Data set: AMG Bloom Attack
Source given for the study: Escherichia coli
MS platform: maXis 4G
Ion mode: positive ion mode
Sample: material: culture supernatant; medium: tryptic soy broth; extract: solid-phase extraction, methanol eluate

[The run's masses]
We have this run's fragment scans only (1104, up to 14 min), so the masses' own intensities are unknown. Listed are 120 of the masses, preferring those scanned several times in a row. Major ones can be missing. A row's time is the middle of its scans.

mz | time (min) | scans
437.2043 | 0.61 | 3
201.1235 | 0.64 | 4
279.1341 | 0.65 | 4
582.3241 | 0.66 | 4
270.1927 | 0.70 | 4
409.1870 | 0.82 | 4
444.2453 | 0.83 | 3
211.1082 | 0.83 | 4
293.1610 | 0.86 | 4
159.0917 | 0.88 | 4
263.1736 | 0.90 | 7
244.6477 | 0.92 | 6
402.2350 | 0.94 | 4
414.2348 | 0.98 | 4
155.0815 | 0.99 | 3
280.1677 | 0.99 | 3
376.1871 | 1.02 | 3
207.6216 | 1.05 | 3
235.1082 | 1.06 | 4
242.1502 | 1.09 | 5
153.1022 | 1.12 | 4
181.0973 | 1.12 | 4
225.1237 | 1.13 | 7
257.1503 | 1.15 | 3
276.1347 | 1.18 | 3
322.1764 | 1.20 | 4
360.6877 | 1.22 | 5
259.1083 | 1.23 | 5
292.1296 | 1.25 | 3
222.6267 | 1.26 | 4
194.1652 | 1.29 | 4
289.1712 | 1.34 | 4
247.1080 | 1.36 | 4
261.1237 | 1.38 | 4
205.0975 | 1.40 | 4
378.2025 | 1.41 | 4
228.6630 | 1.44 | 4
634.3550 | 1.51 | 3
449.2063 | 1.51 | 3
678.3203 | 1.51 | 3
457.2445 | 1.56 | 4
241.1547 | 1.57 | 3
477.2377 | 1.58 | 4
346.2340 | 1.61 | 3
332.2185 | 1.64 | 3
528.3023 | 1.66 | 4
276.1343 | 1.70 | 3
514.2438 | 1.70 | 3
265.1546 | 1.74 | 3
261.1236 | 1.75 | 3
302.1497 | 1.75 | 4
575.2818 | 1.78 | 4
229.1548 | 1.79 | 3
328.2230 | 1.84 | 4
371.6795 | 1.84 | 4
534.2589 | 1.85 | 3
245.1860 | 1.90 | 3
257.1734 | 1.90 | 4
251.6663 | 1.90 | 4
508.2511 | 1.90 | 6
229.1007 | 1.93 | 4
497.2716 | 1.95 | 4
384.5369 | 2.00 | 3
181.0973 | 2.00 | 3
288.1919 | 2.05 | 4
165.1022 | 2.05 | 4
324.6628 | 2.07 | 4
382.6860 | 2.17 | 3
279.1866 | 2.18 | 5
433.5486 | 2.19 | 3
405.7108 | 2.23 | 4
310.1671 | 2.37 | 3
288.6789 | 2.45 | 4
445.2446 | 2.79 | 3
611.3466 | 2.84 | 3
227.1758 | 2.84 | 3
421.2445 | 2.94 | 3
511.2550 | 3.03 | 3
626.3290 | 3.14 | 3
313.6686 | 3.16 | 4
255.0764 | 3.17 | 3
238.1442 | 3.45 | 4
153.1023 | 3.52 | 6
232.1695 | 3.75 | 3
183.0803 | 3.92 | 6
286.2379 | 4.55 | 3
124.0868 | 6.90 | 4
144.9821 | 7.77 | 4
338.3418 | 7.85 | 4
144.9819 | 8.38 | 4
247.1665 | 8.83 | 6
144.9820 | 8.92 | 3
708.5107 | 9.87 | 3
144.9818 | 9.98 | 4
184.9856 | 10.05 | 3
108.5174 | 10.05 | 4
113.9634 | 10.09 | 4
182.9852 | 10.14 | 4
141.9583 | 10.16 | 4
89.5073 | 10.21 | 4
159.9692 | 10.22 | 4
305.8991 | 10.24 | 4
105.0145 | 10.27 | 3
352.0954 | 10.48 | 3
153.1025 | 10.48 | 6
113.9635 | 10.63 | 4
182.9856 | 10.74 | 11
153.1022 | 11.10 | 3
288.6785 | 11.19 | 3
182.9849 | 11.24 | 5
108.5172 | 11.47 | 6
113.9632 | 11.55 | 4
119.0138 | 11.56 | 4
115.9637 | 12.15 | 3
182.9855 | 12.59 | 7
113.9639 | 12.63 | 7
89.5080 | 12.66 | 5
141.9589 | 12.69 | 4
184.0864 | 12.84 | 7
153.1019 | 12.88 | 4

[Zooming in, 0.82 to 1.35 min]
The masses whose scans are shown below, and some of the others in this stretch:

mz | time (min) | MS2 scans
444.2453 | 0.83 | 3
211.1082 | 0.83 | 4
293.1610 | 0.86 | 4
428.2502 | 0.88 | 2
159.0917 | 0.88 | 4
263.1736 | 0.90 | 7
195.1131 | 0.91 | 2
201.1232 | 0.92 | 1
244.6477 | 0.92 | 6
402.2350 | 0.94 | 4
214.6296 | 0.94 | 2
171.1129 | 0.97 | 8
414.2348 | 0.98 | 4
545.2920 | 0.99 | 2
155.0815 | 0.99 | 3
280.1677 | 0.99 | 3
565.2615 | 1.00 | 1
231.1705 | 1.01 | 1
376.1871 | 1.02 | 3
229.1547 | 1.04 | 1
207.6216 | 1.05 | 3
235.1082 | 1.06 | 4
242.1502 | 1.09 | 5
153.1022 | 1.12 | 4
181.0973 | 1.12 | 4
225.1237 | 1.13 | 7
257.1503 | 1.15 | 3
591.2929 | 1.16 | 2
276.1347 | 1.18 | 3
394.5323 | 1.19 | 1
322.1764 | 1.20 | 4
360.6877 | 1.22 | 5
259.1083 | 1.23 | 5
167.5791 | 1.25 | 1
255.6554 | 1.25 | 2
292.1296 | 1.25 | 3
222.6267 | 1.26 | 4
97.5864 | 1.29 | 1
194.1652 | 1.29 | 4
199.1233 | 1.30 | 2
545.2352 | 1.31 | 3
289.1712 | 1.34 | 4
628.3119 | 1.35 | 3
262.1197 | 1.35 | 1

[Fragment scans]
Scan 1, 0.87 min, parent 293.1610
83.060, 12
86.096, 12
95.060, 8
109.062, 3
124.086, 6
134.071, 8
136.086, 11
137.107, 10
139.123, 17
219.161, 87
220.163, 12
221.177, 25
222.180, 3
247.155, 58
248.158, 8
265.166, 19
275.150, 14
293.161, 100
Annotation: Composition C14H21N4O3+; not identified further. Likely class: Carboxylic acids and derivatives.
Candidates for C14H20N4O3 [M+H]+, with the chance of each:
  CC(C)CC1NC=CN(C(Cc2cnc[nH]2)C(=O)O)C1=O (in silico) (0.10)
  not listed (0.90)
Peak formulas, by exact mass:
  293.161 precursor
  275.150 C14H19N4O2+ (H2O lost)
  265.166 C13H21N4O2+ (CO lost)
  247.155 C13H19N4O+ (CH2O2 lost)
  221.177 C12H21N4+ (C2O3 lost)
  219.161 C12H19N4+ (C2H2O3 lost)
  139.123 C8H15N2+
  137.107 C8H13N2+
  136.086 C7H10N3+
  134.071 C7H8N3+
  124.086 C6H10N3+
  95.060 C5H7N2+
  86.096 C5H12N+
  83.060 C4H7N2+

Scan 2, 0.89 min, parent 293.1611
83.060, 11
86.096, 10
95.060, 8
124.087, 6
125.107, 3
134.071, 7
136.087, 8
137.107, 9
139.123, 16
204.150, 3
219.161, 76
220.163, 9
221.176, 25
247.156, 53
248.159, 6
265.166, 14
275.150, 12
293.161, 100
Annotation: Composition C14H21N4O3+; not identified further. Likely class: Carboxylic acids and derivatives.
Candidates for C14H20N4O3 [M+H]+, with the chance of each:
  CC(C)CC1NC=CN(C(Cc2cnc[nH]2)C(=O)O)C1=O (in silico) (0.10)
  not listed (0.90)
Peak formulas, by exact mass:
  293.161 precursor
  275.150 C14H19N4O2+ (H2O lost)
  265.166 C13H21N4O2+ (CO lost)
  247.156 C13H19N4O+ (CH2O2 lost)
  221.176 C12H21N4+ (C2O3 lost)
  219.161 C12H19N4+ (C2H2O3 lost)
  139.123 C8H15N2+
  137.107 C8H13N2+
  136.087 C7H10N3+
  134.071 C7H8N3+
  124.087 C6H10N3+
  95.060 C5H7N2+
  86.096 C5H12N+
  83.060 C4H7N2+

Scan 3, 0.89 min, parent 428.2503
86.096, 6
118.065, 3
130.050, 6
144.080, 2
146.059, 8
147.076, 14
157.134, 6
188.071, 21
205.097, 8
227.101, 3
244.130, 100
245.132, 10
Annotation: C19H34N5O6+; most likely C19H33N5O6 as [M+H]+. No structure assigned. Likely class: Polypeptides.
Candidates for C19H33N5O6 [M+H]+, with the chance of each:
  CC(C)CC(NC(=O)C(C)N)C(=O)N1CCCC1C(=O)NC(CCC(N)=O)C(=O)O (in silico) (0.13)
  CCC(C)C(NC(=O)C(C)N)C(=O)N1CCCC1C(=O)NC(CCC(N)=O)C(=O)O (in silico) (0.08)
  not listed (0.79)
Peak formulas, by exact mass:
  244.130 C10H18N3O4+
  205.097 C11H13N2O2+
  188.071 C11H10NO2+
  157.134 C8H17N2O+
  147.076 C5H11N2O3+
  146.059 C9H8NO+
  130.050 C5H8NO3+
  86.096 C5H12N+

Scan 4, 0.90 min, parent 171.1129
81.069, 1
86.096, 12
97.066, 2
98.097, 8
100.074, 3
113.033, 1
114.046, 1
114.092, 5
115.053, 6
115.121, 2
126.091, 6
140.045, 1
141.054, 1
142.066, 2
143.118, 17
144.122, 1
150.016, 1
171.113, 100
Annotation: C8H15N2O2+; most likely C8H14N2O2 as [M+H]+. No structure assigned. Likely class: Carboxylic acids and derivatives.
Candidates for C8H14N2O2 [M+H]+, with the chance of each:
  CCC(C)C1NC(=O)CNC1=O (0.23)
  3-(2-methylpropyl)piperazine-2,5-dione, CC(C)CC1NC(=O)CNC1=O (0.18)
  3,3-diethylpiperazine-2,5-dione, CCC1(CC)NC(=O)CNC1=O (0.08)
  3-butylpiperazine-2,5-dione, CCCCC1NC(=O)CNC1=O (0.05)
  not listed (0.46)
Peak formulas, by exact mass:
  171.113 precursor
  143.118 C7H15N2O+ (CO lost)
  126.091 C7H12NO+ (CH3NO lost)
  114.092 C6H12NO+ (C2H3NO lost)
  113.033 C4H5N2O2+ (C4H10 lost)
  98.097 C6H12N+ (C2H3NO2 lost)
  97.066 C6H9O+ (C2H6N2O lost)
  86.096 C5H12N+ (C3H3NO2 lost)
  81.069 C6H9+ (C2H6N2O2 lost)

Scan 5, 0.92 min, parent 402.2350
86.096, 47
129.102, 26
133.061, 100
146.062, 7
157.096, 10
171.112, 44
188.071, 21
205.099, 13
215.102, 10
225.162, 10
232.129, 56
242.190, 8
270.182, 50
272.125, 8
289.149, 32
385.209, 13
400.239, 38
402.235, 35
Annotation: C17H32N5O6+; most likely C17H31N5O6 as [M+H]+. No structure assigned. Likely class: Polypeptides.
Candidates for C17H31N5O6 [M+H]+, with the chance of each:
  CCC(C)C(N)C(=O)NCC(=O)NC(C(=O)NC(CC(N)=O)C(=O)O)C(C)C (in silico) (0.07)
  CC(C)CC(N)C(=O)NCC(=O)NC(C(=O)NC(CC(N)=O)C(=O)O)C(C)C (in silico) (0.05)
  not listed (0.88)
Peak formulas, by exact mass:
  402.235 precursor
  385.209 C17H29N4O6+ (NH3 lost)
  289.149 C11H21N4O5+
  270.182 C13H24N3O3+
  232.129 C9H18N3O4+
  215.102 C9H15N2O4+
  205.099 C11H13N2O2+
  188.071 C11H10NO2+
  171.112 C8H15N2O2+
  157.096 C7H13N2O2+
  133.061 C4H9N2O3+
  129.102 C6H13N2O+
  86.096 C5H12N+

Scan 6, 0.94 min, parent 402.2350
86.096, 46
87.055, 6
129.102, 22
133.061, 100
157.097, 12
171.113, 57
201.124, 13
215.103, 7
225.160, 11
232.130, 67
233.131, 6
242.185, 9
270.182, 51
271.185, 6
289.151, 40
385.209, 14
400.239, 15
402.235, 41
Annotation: C17H32N5O6+; most likely C17H31N5O6 as [M+H]+. No structure assigned. Likely class: Polypeptides.
Candidates for C17H31N5O6 [M+H]+, with the chance of each:
  CCC(C)C(N)C(=O)NCC(=O)NC(C(=O)NC(CC(N)=O)C(=O)O)C(C)C (in silico) (0.07)
  CC(C)CC(N)C(=O)NCC(=O)NC(C(=O)NC(CC(N)=O)C(=O)O)C(C)C (in silico) (0.05)
  not listed (0.88)
Peak formulas, by exact mass:
  402.235 precursor
  385.209 C17H29N4O6+ (NH3 lost)
  270.182 C13H24N3O3+
  242.185 C12H24N3O2+
  232.130 C9H18N3O4+
  225.160 C12H21N2O2+
  215.103 C9H15N2O4+
  201.124 C9H17N2O3+
  171.113 C8H15N2O2+
  157.097 C7H13N2O2+
  133.061 C4H9N2O3+
  129.102 C6H13N2O+
  87.055 C3H7N2O+
  86.096 C5H12N+

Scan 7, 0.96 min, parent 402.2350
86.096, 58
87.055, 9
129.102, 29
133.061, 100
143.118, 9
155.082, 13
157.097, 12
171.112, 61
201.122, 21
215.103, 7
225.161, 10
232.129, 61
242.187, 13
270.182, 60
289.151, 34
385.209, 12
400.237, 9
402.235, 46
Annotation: C17H32N5O6+; most likely C17H31N5O6 as [M+H]+. No structure assigned. Likely class: Polypeptides.
Candidates for C17H31N5O6 [M+H]+, with the chance of each:
  CCC(C)C(N)C(=O)NCC(=O)NC(C(=O)NC(CC(N)=O)C(=O)O)C(C)C (in silico) (0.07)
  CC(C)CC(N)C(=O)NCC(=O)NC(C(=O)NC(CC(N)=O)C(=O)O)C(C)C (in silico) (0.05)
  not listed (0.88)
Peak formulas, by exact mass:
  402.235 precursor
  385.209 C17H29N4O6+ (NH3 lost)
  270.182 C13H24N3O3+
  242.187 C12H24N3O2+
  232.129 C9H18N3O4+
  225.161 C12H21N2O2+
  215.103 C9H15N2O4+
  201.122 C9H17N2O3+
  171.112 C8H15N2O2+
  157.097 C7H13N2O2+
  155.082 C7H11N2O2+
  143.118 C7H15N2O+
  133.061 C4H9N2O3+
  129.102 C6H13N2O+
  87.055 C3H7N2O+
  86.096 C5H12N+

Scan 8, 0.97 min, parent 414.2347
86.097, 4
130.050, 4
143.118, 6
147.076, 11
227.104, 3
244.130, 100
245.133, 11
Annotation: C18H32N5O6+; most likely C18H31N5O6 as [M+H]+. No structure assigned. Likely class: Polypeptides.
Candidates for C18H31N5O6 [M+H]+, with the chance of each:
  CCC(C)C(NC(=O)CN)C(=O)N1CCCC1C(=O)NC(CCC(N)=O)C(=O)O (in silico) (0.11)
  CC(C)CC(NC(=O)CN)C(=O)N1CCCC1C(=O)NC(CCC(N)=O)C(=O)O (in silico) (0.05)
  not listed (0.84)
Peak formulas, by exact mass:
  244.130 C10H18N3O4+
  147.076 C5H11N2O3+
  143.118 C7H15N2O+

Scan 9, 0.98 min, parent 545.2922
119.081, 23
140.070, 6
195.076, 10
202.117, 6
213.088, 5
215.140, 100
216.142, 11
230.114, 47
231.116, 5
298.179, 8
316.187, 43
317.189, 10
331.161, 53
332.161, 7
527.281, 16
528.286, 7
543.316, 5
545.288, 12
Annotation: C23H41N6O9+; most likely C23H40N6O9 as [M+H]+. No structure assigned. Likely class: Carboxylic acids and derivatives.
Candidates for C23H40N6O9 [M+H]+, with the chance of each:
  CC(C)C(NC(=O)C1CCCN1C(=O)C(NC(=O)C(CCC(N)=O)NC(=O)C(N)C(C)O)C(C)O)C(=O)O (in silico) (0.22)
  not listed (0.78)
Peak formulas, by exact mass:
  545.288 precursor
  527.281 C23H39N6O8+ (H2O lost)
  331.161 C13H23N4O6+
  298.179 C19H24NO2+
  230.114 C9H16N3O4+
  215.140 C10H19N2O3+
  202.117 C8H16N3O3+
  195.076 C9H11N2O3+
  140.070 C7H10NO2+
  119.081 C4H11N2O2+

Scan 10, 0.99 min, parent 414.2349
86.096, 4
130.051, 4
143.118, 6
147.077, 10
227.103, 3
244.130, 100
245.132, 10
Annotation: C18H32N5O6+; most likely C18H31N5O6 as [M+H]+. No structure assigned.
Candidates for C18H31N5O6 [M+H]+, with the chance of each:
  CCC(C)C(NC(=O)CN)C(=O)N1CCCC1C(=O)NC(CCC(N)=O)C(=O)O (in silico) (0.11)
  CC(C)CC(NC(=O)CN)C(=O)N1CCCC1C(=O)NC(CCC(N)=O)C(=O)O (in silico) (0.05)
  not listed (0.84)
Peak formulas, by exact mass:
  244.130 C10H18N3O4+
  147.077 C5H11N2O3+
  143.118 C7H15N2O+
  130.051 C5H8NO3+

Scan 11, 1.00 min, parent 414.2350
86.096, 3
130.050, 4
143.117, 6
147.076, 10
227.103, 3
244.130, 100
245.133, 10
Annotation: C18H32N5O6+; most likely C18H31N5O6 as [M+H]+. No structure assigned.
Candidates for C18H31N5O6 [M+H]+, with the chance of each:
  CCC(C)C(NC(=O)CN)C(=O)N1CCCC1C(=O)NC(CCC(N)=O)C(=O)O (in silico) (0.11)
  CC(C)CC(NC(=O)CN)C(=O)N1CCCC1C(=O)NC(CCC(N)=O)C(=O)O (in silico) (0.05)
  not listed (0.84)
Peak formulas, by exact mass:
  244.130 C10H18N3O4+
  147.076 C5H11N2O3+
  143.117 C7H15N2O+

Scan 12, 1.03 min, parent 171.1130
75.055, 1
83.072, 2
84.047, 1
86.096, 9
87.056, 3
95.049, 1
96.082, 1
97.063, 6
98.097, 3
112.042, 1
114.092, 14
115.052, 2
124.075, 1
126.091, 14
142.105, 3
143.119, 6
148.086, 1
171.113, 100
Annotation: C8H15N2O2+; most likely C8H14N2O2 as [M+H]+. No structure assigned.
Candidates for C8H14N2O2 [M+H]+, with the chance of each:
  3-(2-methylpropyl)piperazine-2,5-dione, CC(C)CC1NC(=O)CNC1=O (0.35)
  CCC(C)C1NC(=O)CNC1=O (0.15)
  not listed (0.50)
Peak formulas, by exact mass:
  171.113 precursor
  143.119 C7H15N2O+ (CO lost)
  126.091 C7H12NO+ (CH3NO lost)
  124.075 C7H10NO+ (CH5NO lost)
  114.092 C6H12NO+ (C2H3NO lost)
  98.097 C6H12N+ (C2H3NO2 lost)
  97.063 C6H9O+ (C2H6N2O lost)
  96.082 C6H10N+ (C2H5NO2 lost)
  95.049 C6H7O+ (C2H8N2O lost)
  87.056 C3H7N2O+ (C5H8O lost)
  86.096 C5H12N+ (C3H3NO2 lost)
  75.055 C2H7N2O+ (C6H8O lost)

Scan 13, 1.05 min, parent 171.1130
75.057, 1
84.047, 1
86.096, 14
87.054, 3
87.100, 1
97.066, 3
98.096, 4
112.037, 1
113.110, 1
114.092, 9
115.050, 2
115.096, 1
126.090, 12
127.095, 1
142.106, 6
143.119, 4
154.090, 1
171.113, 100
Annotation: C8H15N2O2+; most likely C8H14N2O2 as [M+H]+. No structure assigned. Likely class: Carboxylic acids and derivatives.
Candidates for C8H14N2O2 [M+H]+, with the chance of each:
  3-(2-methylpropyl)piperazine-2,5-dione, CC(C)CC1NC(=O)CNC1=O (0.35)
  CCC(C)C1NC(=O)CNC1=O (0.15)
  not listed (0.50)
Peak formulas, by exact mass:
  171.113 precursor
  143.119 C7H15N2O+ (CO lost)
  126.090 C7H12NO+ (CH3NO lost)
  115.050 C4H7N2O2+ (C4H8 lost)
  114.092 C6H12NO+ (C2H3NO lost)
  98.096 C6H12N+ (C2H3NO2 lost)
  97.066 C6H9O+ (C2H6N2O lost)
  87.054 C3H7N2O+ (C5H8O lost)
  86.096 C5H12N+ (C3H3NO2 lost)

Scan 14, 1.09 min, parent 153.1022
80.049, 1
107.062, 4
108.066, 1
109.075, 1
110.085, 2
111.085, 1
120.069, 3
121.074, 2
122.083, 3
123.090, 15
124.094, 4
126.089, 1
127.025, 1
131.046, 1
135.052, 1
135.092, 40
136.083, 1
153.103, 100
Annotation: Composition C8H13N2O+; not identified further.
Peak formulas, by exact mass:
  153.103 precursor
  135.092 C8H11N2+ (H2O lost)
  123.090 C7H11N2+ (CH2O lost)
  107.062 C6H7N2+ (C2H6O lost)

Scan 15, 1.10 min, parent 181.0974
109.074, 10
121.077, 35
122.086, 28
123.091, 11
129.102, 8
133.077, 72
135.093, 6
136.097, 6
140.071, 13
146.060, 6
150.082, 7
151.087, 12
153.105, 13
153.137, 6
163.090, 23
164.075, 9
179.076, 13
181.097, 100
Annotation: Composition C9H13N2O2+; not identified further.
Peak formulas, by exact mass:
  181.097 precursor
  151.087 C8H11N2O+ (CH2O lost)
  146.060 C9H8NO+ (H2O + NH3 lost)
  140.071 C7H10NO2+ (C2H3N lost)
  133.077 C8H9N2+ (CH4O2 lost)
  121.077 C7H9N2+ (C2H4O2 lost)
  109.074 C6H9N2+ (C3H4O2 lost)

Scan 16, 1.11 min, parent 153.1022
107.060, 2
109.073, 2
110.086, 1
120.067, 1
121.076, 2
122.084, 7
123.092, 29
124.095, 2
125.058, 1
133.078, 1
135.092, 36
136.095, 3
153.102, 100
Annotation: Composition C8H13N2O+; not identified further.
Peak formulas, by exact mass:
  153.102 precursor
  135.092 C8H11N2+ (H2O lost)
  123.092 C7H11N2+ (CH2O lost)
  121.076 C7H9N2+ (CH4O lost)
  107.060 C6H7N2+ (C2H6O lost)

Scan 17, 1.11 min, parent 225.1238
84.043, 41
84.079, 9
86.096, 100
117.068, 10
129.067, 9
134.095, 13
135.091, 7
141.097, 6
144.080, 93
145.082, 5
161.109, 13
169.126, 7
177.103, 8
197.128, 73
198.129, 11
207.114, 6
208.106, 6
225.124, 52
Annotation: Composition C11H17N2O3+; not identified further.
Peak formulas, by exact mass:
  225.124 precursor
  207.114 C11H15N2O2+ (H2O lost)
  197.128 C10H17N2O2+ (CO lost)
  177.103 C10H13N2O+ (CH4O2 lost)
  144.080 C10H10N+
  135.091 C8H11N2+ (C3H6O3 lost)
  134.095 C9H12N+ (C2H5NO3 lost)
  129.067 C5H9N2O2+ (C6H8O lost)
  86.096 C5H12N+
  84.079 C5H10N+
  84.043 C4H6NO+

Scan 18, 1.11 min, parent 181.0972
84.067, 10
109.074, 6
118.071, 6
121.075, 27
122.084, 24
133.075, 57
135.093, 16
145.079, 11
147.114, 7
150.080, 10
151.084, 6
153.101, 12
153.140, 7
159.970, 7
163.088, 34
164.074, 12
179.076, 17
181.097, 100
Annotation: Composition C9H13N2O2+; not identified further.
Peak formulas, by exact mass:
  181.097 precursor
  163.088 C9H11N2O+ (H2O lost)
  153.101 C8H13N2O+ (CO lost)
  135.093 C8H11N2+ (CH2O2 lost)
  133.075 C8H9N2+ (CH4O2 lost)
  121.075 C7H9N2+ (C2H4O2 lost)
  109.074 C6H9N2+ (C3H4O2 lost)

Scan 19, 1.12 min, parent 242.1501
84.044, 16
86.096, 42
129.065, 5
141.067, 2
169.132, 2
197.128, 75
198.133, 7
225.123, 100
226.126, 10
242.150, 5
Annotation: Tentatively CC(C)CC1NC(=O)C(CCC(N)=O)NC1=O or a related isomer (C11H19N3O3, [M+H]+). Likely class: Carboxylic acids and derivatives.
Peak formulas, by exact mass:
  242.150 precursor
  225.123 C11H17N2O3+ (NH3 lost)
  197.128 C10H17N2O2+ (CH3NO lost)
  129.065 C5H9N2O2+
  86.096 C5H12N+
  84.044 C4H6NO+

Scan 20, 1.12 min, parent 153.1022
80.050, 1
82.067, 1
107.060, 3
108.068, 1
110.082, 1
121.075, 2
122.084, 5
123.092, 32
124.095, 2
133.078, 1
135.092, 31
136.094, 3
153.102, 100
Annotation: Composition C8H13N2O+; not identified further.
Peak formulas, by exact mass:
  153.102 precursor
  135.092 C8H11N2+ (H2O lost)
  123.092 C7H11N2+ (CH2O lost)
  121.075 C7H9N2+ (CH4O lost)
  107.060 C6H7N2+ (C2H6O lost)

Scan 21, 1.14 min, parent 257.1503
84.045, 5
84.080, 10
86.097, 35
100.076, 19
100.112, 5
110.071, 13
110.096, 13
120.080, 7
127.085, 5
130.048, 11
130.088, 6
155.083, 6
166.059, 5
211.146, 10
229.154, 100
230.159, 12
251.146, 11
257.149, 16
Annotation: Best ion formula, uncertain: C12H21N2O4+.
Peak formulas, by exact mass:
  257.149 precursor
  229.154 C11H21N2O3+ (CO lost)
  211.146 C11H19N2O2+ (CH2O2 lost)
  155.083 C7H11N2O2+
  130.088 C6H12NO2+
  130.048 C5H8NO3+
  120.080 C8H10N+
  110.096 C7H12N+
  100.112 C6H14N+
  100.076 C5H10NO+
  86.097 C5H12N+
  84.080 C5H10N+
  84.045 C4H6NO+

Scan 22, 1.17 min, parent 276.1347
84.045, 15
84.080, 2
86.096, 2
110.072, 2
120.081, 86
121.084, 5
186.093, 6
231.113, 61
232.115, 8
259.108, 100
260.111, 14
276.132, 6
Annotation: Composition C14H18N3O3+; not identified further.
Peak formulas, by exact mass:
  276.132 precursor
  259.108 C14H15N2O3+ (NH3 lost)
  231.113 C13H15N2O2+ (CH3NO lost)
  120.081 C8H10N+
  84.045 C4H6NO+

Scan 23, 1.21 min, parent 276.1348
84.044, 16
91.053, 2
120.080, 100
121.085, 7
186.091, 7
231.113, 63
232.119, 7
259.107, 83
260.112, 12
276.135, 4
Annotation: Composition C14H18N3O3+; not identified further.
Peak formulas, by exact mass:
  276.135 precursor
  259.107 C14H15N2O3+ (NH3 lost)
  231.113 C13H15N2O2+ (CH3NO lost)
  186.091 C12H12NO+ (C2H6N2O2 lost)
  120.080 C8H10N+
  84.044 C4H6NO+

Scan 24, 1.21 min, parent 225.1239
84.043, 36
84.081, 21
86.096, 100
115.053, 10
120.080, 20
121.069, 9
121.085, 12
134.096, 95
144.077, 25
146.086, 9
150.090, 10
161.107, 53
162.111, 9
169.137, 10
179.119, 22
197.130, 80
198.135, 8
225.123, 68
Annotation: Comes out with scan 19, and together they fit one molecule, C11H19N3O3, as [M+H]+ there and [M+H-NH3]+ here. So this ion is probably C11H17N2O3+.
Candidates for C11H18N2O4 [M+H-H2O]+, with the chance of each:
  Pyroglutamylleucine, CC(C)CC(NC(=O)C1CCC(=O)N1)C(=O)O (0.17)
  CC(C)CC1NC(=O)C(CCC(=O)O)NC1=O (0.06)
  3-(5-butan-2-yl-3,6-dioxopiperazin-2-yl)propanoic acid, CCC(C)C1NC(=O)C(CCC(=O)O)NC1=O (0.04)
  not listed (0.73)
Peak formulas, by exact mass:
  225.123 precursor
  197.130 C10H17N2O2+ (CO lost)
  179.119 C10H15N2O+ (CH2O2 lost)
  161.107 C10H13N2+ (CH2O2 + H2O lost)
  150.090 C9H12NO+ (C2H5NO2 lost)
  134.096 C9H12N+ (C2H5NO3 lost)
  121.085 C5H13O3+
  120.080 C8H10N+
  115.053 C9H7+
  86.096 C5H12N+
  84.081 C5H10N+
  84.043 C4H6NO+

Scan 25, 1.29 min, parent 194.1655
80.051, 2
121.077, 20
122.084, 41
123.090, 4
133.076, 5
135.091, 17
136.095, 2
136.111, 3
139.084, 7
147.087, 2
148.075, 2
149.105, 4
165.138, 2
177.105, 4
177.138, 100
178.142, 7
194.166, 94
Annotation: C11H20N3+; most likely C11H19N3 as [M+H]+. No structure assigned.
Peak formulas, by exact mass:
  194.166 precursor
  177.138 C11H17N2+ (NH3 lost)
  135.091 C8H11N2+ (C3H9N lost)
  121.077 C7H9N2+ (C4H11N lost)

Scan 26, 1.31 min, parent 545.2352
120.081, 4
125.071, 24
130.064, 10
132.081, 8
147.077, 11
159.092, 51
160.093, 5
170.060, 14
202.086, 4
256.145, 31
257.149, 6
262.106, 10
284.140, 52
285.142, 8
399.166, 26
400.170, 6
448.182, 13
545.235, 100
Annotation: C25H33N6O8+; most likely C25H32N6O8 as [M+H]+. No structure assigned. Likely class: Polypeptides.
Candidates for C25H32N6O8 [M+H]+, with the chance of each:
  NC(=O)CCC(NC(=O)C(CC(=O)O)NC(=O)C(Cc1c[nH]c2ccccc12)NC(=O)C1CCCN1)C(=O)O (in silico) (0.21)
  not listed (0.79)
Peak formulas, by exact mass:
  545.235 precursor
  448.182 C20H26N5O7+ (C5H7NO lost)
  284.140 C16H18N3O2+
  256.145 C15H18N3O+
  202.086 C12H12NO2+
  170.060 C11H8NO+
  159.092 C10H11N2+
  147.077 C5H11N2O3+
  132.081 C9H10N+
  130.064 C9H8N+
  125.071 C6H9N2O+
  120.081 C8H10N+

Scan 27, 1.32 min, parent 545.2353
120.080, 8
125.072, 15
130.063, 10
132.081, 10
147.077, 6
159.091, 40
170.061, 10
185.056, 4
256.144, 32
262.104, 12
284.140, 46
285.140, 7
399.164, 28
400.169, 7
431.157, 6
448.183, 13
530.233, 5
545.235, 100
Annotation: C25H33N6O8+; most likely C25H32N6O8 as [M+H]+. No structure assigned.
Candidates for C25H32N6O8 [M+H]+, with the chance of each:
  NC(=O)CCC(NC(=O)C(CC(=O)O)NC(=O)C(Cc1c[nH]c2ccccc12)NC(=O)C1CCCN1)C(=O)O (in silico) (0.21)
  not listed (0.79)
Peak formulas, by exact mass:
  545.235 precursor
  448.183 C20H26N5O7+ (C5H7NO lost)
  431.157 C20H23N4O7+
  262.104 C9H16N3O6+
  256.144 C15H18N3O+
  170.061 C11H8NO+
  159.091 C10H11N2+
  147.077 C5H11N2O3+
  132.081 C9H10N+
  130.063 C9H8N+
  125.072 C6H9N2O+
  120.080 C8H10N+

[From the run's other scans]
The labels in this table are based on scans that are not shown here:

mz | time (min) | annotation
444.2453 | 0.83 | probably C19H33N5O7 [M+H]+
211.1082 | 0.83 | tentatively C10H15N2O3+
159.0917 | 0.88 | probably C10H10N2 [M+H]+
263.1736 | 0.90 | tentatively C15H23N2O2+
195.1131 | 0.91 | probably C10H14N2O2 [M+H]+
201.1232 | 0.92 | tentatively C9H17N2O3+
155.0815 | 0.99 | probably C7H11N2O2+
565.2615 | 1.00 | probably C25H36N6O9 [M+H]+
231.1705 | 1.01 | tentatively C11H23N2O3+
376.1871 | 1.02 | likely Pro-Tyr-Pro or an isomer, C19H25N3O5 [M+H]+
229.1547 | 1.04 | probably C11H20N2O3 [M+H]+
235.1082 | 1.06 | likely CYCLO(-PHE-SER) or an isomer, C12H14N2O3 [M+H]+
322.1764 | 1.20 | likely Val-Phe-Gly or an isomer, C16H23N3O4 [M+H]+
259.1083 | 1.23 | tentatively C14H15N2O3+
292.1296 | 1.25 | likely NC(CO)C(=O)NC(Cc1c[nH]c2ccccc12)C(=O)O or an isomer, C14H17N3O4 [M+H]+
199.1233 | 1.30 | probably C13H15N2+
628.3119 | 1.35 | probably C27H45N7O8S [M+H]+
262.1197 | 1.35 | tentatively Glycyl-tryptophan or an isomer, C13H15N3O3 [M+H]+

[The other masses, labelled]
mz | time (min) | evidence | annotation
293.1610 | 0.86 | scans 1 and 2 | C14H21N4O3+
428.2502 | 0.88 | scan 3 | probably C19H33N5O6 [M+H]+
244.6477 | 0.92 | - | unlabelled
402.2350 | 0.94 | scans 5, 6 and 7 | probably C17H31N5O6 [M+H]+
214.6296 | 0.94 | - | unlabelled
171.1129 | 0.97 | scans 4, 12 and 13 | probably C8H14N2O2 [M+H]+
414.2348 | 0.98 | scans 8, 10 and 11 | probably C18H31N5O6 [M+H]+
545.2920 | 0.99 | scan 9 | probably C23H40N6O9 [M+H]+
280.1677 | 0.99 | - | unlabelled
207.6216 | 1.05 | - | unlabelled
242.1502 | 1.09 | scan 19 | tentatively CC(C)CC1NC(=O)C(CCC(N)=O)NC1=O or an isomer, C11H19N3O3 [M+H]+
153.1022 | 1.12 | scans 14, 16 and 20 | C8H13N2O+
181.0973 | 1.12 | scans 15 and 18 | C9H13N2O2+
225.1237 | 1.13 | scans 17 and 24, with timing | probably [M+H-NH3]+ of the molecule that gives 242.1502 (tentatively CC(C)CC1NC(=O)C(CCC(N)=O)NC1=O or an isomer)
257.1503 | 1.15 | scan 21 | tentatively C12H21N2O4+
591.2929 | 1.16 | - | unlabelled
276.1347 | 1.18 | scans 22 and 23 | C14H18N3O3+
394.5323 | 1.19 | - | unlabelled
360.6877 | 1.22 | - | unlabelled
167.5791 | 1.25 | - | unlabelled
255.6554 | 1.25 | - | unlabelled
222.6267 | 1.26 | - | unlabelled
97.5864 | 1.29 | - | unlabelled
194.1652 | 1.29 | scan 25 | probably C11H19N3 [M+H]+
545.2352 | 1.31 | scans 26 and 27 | probably C25H32N6O8 [M+H]+
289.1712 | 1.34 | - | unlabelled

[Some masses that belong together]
- At 1.09 min, 2 masses probably come from one molecule, tentatively CC(C)CC1NC(=O)C(CCC(N)=O)NC1=O or an isomer (C11H19N3O3): 242.1502 [M+H]+ and 225.1237 [M+H-NH3]+.